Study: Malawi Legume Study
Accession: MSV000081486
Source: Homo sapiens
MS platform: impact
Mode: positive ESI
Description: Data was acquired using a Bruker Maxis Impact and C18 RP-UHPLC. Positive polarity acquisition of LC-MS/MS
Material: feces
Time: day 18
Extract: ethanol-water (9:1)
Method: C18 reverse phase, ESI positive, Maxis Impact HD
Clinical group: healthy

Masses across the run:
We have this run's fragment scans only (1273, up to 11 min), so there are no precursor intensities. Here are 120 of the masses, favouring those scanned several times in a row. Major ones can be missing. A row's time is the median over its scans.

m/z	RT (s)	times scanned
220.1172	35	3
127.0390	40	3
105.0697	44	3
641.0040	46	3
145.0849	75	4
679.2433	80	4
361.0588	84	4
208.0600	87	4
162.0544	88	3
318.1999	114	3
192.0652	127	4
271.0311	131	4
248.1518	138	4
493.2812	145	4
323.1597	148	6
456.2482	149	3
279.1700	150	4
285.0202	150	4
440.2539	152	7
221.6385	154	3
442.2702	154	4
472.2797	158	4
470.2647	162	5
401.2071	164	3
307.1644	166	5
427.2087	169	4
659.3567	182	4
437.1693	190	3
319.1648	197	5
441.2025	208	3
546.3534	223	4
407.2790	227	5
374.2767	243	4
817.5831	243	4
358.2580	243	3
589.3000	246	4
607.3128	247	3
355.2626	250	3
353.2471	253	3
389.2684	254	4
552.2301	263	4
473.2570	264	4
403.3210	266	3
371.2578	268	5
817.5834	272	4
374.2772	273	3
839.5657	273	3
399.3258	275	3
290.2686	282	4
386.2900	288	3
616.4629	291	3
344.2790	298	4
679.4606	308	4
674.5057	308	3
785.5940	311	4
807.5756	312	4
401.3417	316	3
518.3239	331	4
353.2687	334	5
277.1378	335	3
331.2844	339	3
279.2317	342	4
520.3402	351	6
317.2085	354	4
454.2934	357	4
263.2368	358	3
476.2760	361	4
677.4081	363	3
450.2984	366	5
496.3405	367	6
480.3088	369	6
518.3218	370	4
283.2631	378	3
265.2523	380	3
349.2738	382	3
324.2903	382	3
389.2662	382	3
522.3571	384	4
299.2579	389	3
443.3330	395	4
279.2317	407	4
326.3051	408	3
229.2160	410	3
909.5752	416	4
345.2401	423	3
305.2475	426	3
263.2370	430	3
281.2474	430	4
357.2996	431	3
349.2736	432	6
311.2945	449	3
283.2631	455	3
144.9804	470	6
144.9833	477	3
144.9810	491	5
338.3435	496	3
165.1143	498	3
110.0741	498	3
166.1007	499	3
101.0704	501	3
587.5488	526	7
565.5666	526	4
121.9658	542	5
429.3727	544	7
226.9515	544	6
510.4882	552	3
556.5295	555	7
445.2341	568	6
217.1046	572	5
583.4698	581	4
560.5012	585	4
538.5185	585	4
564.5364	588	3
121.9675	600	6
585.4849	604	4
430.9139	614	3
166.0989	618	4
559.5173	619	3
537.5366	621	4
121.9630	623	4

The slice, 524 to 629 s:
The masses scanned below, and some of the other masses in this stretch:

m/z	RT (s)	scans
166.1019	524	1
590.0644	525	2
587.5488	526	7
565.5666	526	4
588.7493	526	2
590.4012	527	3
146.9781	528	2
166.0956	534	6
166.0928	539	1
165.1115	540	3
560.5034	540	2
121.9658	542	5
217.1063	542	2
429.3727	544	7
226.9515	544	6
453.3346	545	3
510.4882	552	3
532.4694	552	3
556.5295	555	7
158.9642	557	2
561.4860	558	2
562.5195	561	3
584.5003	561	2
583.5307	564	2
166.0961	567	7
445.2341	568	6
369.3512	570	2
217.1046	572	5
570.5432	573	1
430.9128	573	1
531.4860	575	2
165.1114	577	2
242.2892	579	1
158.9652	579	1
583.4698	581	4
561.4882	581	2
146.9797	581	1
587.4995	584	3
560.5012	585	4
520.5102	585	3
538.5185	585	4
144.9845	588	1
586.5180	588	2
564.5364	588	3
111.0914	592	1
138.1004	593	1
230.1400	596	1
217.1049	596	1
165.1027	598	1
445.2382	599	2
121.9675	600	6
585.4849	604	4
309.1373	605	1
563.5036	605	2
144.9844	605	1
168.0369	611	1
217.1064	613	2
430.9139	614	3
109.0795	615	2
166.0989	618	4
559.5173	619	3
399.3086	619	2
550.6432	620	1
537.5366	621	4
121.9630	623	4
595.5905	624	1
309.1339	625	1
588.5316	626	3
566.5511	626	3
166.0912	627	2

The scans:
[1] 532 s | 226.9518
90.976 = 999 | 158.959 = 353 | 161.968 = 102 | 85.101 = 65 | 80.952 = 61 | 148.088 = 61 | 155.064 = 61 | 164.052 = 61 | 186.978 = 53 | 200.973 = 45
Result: Likely salt cluster ion. Estimated probability 0.80.

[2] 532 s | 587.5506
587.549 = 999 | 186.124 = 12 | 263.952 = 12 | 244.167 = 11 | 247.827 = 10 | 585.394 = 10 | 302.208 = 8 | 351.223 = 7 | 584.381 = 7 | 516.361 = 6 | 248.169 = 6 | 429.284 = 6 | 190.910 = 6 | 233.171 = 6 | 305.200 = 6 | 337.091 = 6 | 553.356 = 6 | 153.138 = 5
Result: Tentative composition C36H72N2NaO2+. Another ion of the same compound would help confirm this.

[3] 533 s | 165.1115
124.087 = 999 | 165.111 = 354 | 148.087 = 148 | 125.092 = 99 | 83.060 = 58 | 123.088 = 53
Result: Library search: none. No formula scored well. By mass alone: 148.087 C8H10N3+, 83.060 C4H7N2+.

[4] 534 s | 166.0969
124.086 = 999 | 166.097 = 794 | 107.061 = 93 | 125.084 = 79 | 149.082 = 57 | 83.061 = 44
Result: C8H12N3O+; most likely C8H11N3O as [M+H]+. No structure assigned. Estimated probability 0.98.
Assigned peaks: 166.097 C8H12N3O+ precursor | 124.086 C6H10N3+ loss of C2H2O | 107.061 C6H7N2+ loss of C2H5NO | 83.061 C4H7N2+ loss of C4H5NO

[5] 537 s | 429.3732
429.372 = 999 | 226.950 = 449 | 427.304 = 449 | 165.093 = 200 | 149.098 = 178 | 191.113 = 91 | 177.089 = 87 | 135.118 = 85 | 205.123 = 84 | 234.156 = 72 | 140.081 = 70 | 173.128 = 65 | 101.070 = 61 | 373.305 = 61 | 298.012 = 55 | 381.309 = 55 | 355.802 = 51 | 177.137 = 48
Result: The ion is C29H49O2+. A better scan would help confirm this.

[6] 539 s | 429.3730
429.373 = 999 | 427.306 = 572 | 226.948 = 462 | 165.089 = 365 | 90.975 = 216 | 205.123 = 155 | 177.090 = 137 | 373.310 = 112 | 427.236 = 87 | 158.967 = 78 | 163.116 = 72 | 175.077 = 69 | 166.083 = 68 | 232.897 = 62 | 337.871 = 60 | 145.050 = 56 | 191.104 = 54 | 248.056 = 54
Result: The ion is C29H49O2+. A better scan would help confirm this.

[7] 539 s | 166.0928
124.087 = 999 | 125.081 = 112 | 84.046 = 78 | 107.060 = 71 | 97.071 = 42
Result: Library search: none. No formula scored well.

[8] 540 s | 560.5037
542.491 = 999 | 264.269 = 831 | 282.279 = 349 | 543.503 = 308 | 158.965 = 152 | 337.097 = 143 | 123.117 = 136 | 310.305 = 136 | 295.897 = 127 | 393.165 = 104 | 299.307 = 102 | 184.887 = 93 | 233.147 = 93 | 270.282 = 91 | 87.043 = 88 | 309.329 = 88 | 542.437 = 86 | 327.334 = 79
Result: Likely the lipid Cer 36:4;O2 (C36H65NO3, [M+H]+). Estimated probability 0.74.
Assigned peaks: 543.503 C36H65NO2+• | 542.491 C36H64NO2+ loss of H2O | 282.279 C18H36NO+ | 264.269 C18H34N+ | 123.117 C9H15+ | 87.043 C4H7O2+

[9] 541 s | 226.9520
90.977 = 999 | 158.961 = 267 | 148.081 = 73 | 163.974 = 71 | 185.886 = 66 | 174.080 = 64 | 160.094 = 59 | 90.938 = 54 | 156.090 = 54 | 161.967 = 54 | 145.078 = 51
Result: Likely salt cluster ion. Estimated probability 0.65.

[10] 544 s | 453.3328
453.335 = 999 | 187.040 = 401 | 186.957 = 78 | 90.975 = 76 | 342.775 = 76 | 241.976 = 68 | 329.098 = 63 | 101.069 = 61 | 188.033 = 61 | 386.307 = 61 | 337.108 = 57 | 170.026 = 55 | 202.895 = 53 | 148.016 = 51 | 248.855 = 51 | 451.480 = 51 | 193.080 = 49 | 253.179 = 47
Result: Tentative composition C30H45O3+. A better scan would help confirm this.

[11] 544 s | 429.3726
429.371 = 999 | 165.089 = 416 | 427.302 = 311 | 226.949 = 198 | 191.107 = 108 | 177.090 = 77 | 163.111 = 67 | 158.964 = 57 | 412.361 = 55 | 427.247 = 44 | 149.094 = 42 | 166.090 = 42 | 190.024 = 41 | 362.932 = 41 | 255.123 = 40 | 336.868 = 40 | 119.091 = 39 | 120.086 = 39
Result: The ion is C29H49O2+.

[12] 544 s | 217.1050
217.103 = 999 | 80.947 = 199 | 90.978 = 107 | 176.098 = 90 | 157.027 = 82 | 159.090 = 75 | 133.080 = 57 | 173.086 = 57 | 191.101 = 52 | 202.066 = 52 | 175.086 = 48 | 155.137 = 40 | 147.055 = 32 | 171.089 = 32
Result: Likely inorganic or metal-containing ion. A better scan would help confirm this. Estimated probability 0.78.

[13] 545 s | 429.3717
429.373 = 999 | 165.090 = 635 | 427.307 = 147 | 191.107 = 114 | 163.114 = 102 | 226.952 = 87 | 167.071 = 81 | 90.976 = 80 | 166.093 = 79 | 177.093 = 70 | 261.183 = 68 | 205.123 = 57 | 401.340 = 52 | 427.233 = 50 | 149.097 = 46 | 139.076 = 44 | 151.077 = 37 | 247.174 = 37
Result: The ion is C29H49O2+. A better scan would help confirm this. Estimated probability 0.97.
Assigned peaks: 429.373 C29H49O2+ precursor | 401.340 C27H45O2+ loss of C2H4 | 205.123 C13H17O2+ | 191.107 C12H15O2+ | 165.090 C10H13O2+ | 149.097 C10H13O+ | 139.076 C8H11O2+

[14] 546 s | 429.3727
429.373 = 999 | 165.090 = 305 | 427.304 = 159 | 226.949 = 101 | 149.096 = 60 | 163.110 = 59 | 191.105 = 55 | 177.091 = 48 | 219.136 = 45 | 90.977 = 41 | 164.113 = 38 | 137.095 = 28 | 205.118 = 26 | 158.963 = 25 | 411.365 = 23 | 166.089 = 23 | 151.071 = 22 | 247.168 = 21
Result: The ion is C29H49O2+.

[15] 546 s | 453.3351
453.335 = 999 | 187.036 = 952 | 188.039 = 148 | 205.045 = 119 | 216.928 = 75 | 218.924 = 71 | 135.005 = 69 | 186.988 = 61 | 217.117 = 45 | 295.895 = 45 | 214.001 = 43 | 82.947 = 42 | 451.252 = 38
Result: Tentative composition C30H45O3+. A better scan would help confirm this. Some main peaks are unassigned, so the spectrum may be mixed.

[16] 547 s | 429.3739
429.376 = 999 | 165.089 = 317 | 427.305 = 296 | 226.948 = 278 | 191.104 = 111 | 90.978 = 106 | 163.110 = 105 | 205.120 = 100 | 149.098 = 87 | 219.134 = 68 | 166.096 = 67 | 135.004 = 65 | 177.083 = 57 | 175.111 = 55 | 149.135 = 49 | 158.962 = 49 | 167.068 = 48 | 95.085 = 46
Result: The ion is C29H49O2+. A better scan would help confirm this.

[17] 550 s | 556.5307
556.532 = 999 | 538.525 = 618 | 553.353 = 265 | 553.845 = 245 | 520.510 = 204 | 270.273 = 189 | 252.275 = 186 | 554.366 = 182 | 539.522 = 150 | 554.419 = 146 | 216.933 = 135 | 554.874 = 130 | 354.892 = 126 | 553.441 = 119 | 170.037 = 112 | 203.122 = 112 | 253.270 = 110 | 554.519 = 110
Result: Tentative composition C34H70NO4+.

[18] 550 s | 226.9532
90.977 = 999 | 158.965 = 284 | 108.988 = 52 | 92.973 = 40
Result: Likely salt cluster ion. Estimated probability 0.80.

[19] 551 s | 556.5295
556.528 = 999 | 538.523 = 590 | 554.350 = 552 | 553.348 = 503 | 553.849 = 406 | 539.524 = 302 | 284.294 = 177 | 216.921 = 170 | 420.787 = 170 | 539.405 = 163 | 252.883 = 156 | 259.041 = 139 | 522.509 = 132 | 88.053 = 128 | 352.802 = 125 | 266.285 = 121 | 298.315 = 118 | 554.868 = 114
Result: Tentative composition C34H70NO4+. Some main peaks are unassigned, so the spectrum may be mixed.

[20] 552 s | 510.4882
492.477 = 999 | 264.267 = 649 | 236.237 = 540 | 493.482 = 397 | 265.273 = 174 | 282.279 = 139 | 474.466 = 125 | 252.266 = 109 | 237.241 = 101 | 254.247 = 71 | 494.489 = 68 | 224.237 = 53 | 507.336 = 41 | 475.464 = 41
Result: ceramide; Cer 32:1;O2; C32H63NO3; [M+H]+.
Assigned peaks: 492.477 C32H62NO2+ loss of H2O | 474.466 C32H60NO+ loss of 2 H2O | 282.279 C18H36NO+ | 264.267 C18H34N+ | 254.247 C16H32NO+ | 236.237 C16H30N+ | 224.237 C15H30N+

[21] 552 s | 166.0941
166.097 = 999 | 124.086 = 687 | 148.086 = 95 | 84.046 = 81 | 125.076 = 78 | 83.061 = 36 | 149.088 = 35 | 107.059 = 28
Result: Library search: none. Formula candidates: C6H13N3NaO+ 0.15. By mass alone: 83.061 C4H7N2+.

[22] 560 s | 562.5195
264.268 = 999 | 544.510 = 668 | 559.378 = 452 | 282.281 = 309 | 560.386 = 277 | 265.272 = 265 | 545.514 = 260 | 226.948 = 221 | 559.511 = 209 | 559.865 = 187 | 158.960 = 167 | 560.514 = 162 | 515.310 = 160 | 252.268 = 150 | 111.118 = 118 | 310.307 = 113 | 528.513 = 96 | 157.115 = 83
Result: Level 3: Cer 18:1;O2/18:2 | C36H67NO3 | [M+H]+.
Assigned peaks: 544.510 C36H66NO2+ loss of H2O | 264.268 C18H34N+ | 252.268 C17H34N+ | 111.118 C8H15+

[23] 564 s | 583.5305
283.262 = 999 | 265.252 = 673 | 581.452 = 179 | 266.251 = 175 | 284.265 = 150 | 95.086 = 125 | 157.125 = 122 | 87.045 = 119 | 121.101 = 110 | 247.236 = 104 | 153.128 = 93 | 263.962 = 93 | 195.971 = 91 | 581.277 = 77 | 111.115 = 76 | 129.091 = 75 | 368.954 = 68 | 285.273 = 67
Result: The ion is C36H71O5+. Estimated probability 0.98.
Possible structures for C36H70O5 [M+H]+ (probability): 12-(7-hydroxyoctadecanoyloxy)octadecanoic acid, CCCCCCCCCCCC(O)CCCCCC(=O)OC(CCCCCC)CCCCCCCCCCC(=O)O 0.07 | 12-(12-hydroxyoctadecanoyloxy)octadecanoic acid, CCCCCCC(O)CCCCCCCCCCC(=O)OC(CCCCCC)CCCCCCCCCCC(=O)O 0.07 | something else 0.86
Assigned peaks: 283.262 C18H35O2+ | 265.252 C18H33O+ | 153.128 C10H17O+ | 129.091 C7H13O2+ | 121.101 C9H13+ | 95.086 C7H11+

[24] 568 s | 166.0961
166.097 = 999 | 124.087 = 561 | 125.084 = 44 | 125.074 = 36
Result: C8H12N3O+; most likely C8H11N3O as [M+H]+. No structure assigned. Estimated probability 0.98.
Possible structures for C8H11N3O [M+H]+ (probability): N-(2,5-dimethylpyrimidin-4-yl)acetamide, CC(=O)Nc1nc(C)ncc1C (in silico) 0.08 | N-(2,6-dimethylpyrimidin-4-yl)acetamide, CC(=O)Nc1cc(C)nc(C)n1 (in silico) 0.06 | N-(4,6-dimethylpyrimidin-2-yl)acetamide, CC(=O)Nc1nc(C)cc(C)n1 0.06 | something else 0.80
Assigned peaks: 166.097 C8H12N3O+ precursor | 124.087 C6H10N3+ loss of C2H2O

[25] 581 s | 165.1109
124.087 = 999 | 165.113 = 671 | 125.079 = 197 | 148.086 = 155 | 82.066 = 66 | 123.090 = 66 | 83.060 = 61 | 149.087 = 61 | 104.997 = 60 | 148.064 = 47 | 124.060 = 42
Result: The ion is C8H13N4+. Estimated probability 0.92.
Assigned peaks: 165.113 C8H13N4+ precursor | 148.086 C8H10N3+ loss of NH3 | 124.087 C6H10N3+ loss of C2H3N | 83.060 C4H7N2+ loss of C4H6N2 | 82.066 C5H8N+ loss of C3H5N3

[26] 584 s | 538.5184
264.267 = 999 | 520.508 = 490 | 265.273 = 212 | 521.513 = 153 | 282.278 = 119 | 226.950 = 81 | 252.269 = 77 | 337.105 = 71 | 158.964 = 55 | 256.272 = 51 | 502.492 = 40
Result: Cer 18:1;O2/16:0, C34H67NO3, [M+H]+; ceramide by its class-specific fragments.
Assigned peaks: 520.508 C34H66NO2+ loss of H2O | 282.278 C18H36NO+ | 252.269 C17H34N+

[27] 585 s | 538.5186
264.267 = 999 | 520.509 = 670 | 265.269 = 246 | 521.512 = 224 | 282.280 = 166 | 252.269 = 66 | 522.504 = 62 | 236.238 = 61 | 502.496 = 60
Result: Cer 18:1;O2/16:0, C34H67NO3, [M+H]+; ceramide by its class-specific fragments.
Assigned peaks: 520.509 C34H66NO2+ loss of H2O | 502.496 C34H64NO+ loss of 2 H2O | 282.280 C18H36NO+ | 252.269 C17H34N+ | 236.238 C16H30N+

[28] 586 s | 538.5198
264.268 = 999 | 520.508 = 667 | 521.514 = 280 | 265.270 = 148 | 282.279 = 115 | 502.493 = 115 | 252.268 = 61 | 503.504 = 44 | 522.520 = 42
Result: ceramide; Cer 18:1;O2/16:0; C34H67NO3; [M+H]+.
Assigned peaks: 520.508 C34H66NO2+ loss of H2O | 282.279 C18H36NO+ | 264.268 C18H34N+ | 252.268 C17H34N+

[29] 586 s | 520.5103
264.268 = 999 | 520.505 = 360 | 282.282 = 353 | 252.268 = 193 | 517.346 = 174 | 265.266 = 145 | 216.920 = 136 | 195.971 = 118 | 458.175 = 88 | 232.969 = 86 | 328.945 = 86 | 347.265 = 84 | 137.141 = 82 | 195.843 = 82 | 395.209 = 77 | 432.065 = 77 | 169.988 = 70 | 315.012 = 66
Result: Elutes with scan 26, and together they fit one molecule, C34H67NO3, as [M+H]+ there and [M+H-H2O]+ here. That would make the ion C34H66NO2+.
Assigned peaks: 520.505 C34H66NO2+ precursor | 264.268 C18H34N+ | 252.268 C17H34N+

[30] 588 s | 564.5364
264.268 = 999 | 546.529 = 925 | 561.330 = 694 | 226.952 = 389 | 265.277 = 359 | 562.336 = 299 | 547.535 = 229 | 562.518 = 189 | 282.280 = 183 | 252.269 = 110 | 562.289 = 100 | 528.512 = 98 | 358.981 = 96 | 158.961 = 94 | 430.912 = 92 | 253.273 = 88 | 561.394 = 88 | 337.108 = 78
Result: ceramide; Cer 18:1;O2/18:1; C36H69NO3; [M+H]+.
Assigned peaks: 528.512 C36H66NO+ loss of 2 H2O | 282.280 C18H36NO+ | 264.268 C18H34N+ | 252.269 C17H34N+

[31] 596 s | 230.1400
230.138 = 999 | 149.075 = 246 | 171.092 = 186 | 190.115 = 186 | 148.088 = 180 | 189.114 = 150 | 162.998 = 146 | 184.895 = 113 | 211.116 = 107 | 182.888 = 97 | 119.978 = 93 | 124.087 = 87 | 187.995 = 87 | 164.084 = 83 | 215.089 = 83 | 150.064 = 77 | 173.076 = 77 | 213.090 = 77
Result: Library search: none. No formula scored well. By mass alone: 171.092 C11H11N2+, 124.087 C6H10N3+.

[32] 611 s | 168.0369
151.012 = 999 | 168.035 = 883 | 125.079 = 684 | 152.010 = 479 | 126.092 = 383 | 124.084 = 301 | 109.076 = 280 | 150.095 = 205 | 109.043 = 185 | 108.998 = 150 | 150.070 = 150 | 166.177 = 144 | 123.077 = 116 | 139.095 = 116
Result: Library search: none. No formula scored well. Precursor loses NH3 to 151.012.

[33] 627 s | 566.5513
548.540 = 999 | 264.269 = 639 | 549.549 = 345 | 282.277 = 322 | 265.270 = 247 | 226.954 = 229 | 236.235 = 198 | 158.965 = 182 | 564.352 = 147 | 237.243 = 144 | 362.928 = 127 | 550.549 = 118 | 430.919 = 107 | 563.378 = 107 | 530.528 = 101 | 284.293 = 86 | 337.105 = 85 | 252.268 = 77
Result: Lipid: Cer 36:1;O2 (C36H71NO3, [M+H]+). Only the total of carbons and double bonds is known.
Assigned peaks: 548.540 C36H70NO2+ loss of H2O | 530.528 C36H68NO+ loss of 2 H2O | 264.269 C18H34N+ | 252.268 C17H34N+

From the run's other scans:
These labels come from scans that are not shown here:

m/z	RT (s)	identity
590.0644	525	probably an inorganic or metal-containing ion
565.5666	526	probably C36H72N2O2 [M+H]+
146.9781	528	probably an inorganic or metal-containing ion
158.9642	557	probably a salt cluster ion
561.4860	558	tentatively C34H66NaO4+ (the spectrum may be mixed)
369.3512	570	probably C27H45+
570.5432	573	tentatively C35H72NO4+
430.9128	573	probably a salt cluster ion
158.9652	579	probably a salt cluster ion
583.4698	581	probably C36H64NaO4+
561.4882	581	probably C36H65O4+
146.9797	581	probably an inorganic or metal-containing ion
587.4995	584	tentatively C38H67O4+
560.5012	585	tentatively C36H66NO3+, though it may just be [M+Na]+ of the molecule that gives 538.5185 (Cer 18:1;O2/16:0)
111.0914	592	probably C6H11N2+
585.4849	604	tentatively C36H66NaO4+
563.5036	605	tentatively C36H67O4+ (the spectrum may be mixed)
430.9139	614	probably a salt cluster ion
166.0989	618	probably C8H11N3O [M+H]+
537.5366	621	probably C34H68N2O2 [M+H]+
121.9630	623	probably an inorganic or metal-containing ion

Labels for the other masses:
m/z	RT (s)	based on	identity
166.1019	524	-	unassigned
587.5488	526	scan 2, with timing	probably [M+Na]+ of the molecule that gives 565.5666 (C36H72N2O2)
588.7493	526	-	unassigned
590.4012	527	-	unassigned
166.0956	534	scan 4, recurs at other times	probably C8H11N3O [M+H]+ (perhaps background, or a peak's tail)
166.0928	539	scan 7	unassigned
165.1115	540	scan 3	unassigned
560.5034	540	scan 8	likely Cer 36:4;O2, C36H65NO3 [M+H]+
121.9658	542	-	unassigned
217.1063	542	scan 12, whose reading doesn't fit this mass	unassigned
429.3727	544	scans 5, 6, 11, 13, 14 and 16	probably C29H49O2+
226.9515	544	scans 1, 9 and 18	probably a salt cluster ion
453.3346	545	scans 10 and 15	tentatively C30H45O3+
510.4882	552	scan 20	Cer 32:1;O2, C32H63NO3 [M+H]+
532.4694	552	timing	probably [M+Na]+ of the molecule that gives 510.4882 (Cer 32:1;O2)
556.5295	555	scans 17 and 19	tentatively C34H70NO4+
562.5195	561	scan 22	Cer 18:1;O2/18:2, C36H67NO3 [M+H]+
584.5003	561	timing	probably [M+Na]+ of the molecule that gives 562.5195 (Cer 18:1;O2/18:2)
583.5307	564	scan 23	C36H71O5+
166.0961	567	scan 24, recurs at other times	probably C8H11N3O [M+H]+ (perhaps background, or a peak's tail)
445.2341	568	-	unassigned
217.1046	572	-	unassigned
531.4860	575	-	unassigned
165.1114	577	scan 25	C8H13N4+
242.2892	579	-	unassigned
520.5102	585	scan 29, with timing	probably [M+H-H2O]+ of the molecule that gives 538.5185 (Cer 18:1;O2/16:0)
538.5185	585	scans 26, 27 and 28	Cer 18:1;O2/16:0, C34H67NO3 [M+H]+
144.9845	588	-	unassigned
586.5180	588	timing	probably [M+Na]+ of the molecule that gives 564.5364 (Cer 18:1;O2/18:1)
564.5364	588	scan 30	Cer 18:1;O2/18:1, C36H69NO3 [M+H]+
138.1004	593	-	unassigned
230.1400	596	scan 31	unassigned
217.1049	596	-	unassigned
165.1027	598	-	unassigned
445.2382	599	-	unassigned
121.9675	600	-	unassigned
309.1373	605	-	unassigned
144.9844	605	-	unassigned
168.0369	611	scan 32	unassigned
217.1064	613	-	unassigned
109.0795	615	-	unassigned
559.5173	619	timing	probably [M+Na]+ of the molecule that gives 537.5366 (C34H68N2O2)
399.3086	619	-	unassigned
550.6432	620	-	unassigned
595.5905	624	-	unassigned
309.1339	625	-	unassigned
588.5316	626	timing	probably [M+Na]+ of the molecule that gives 566.5511 (Cer 36:1;O2)
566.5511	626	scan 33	Cer 36:1;O2, C36H71NO3 [M+H]+
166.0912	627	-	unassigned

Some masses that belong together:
- At 526 s, 2 masses probably come from one molecule, C36H72N2O2: 565.5666 [M+H]+ and 587.5488 [M+Na]+.
- At 552 s, 2 masses probably come from one molecule, Cer 32:1;O2 (C32H63NO3): 510.4882 [M+H]+ and 532.4694 [M+Na]+.
- At 561 s, 2 masses probably come from one molecule, Cer 18:1;O2/18:2 (C36H67NO3): 562.5195 [M+H]+ and 584.5003 [M+Na]+.
- At 585 s, 2 masses probably come from one molecule, Cer 18:1;O2/16:0 (C34H67NO3): 538.5185 [M+H]+ and 520.5102 [M+H-H2O]+.
- At 588 s, 2 masses probably come from one molecule, Cer 18:1;O2/18:1 (C36H69NO3): 564.5364 [M+H]+ and 586.5180 [M+Na]+.
- At 621 s, 2 masses probably come from one molecule, C34H68N2O2: 537.5366 [M+H]+ and 559.5173 [M+Na]+.
- At 626 s, 2 masses probably come from one molecule, Cer 36:1;O2 (C36H71NO3): 566.5511 [M+H]+ and 588.5316 [M+Na]+.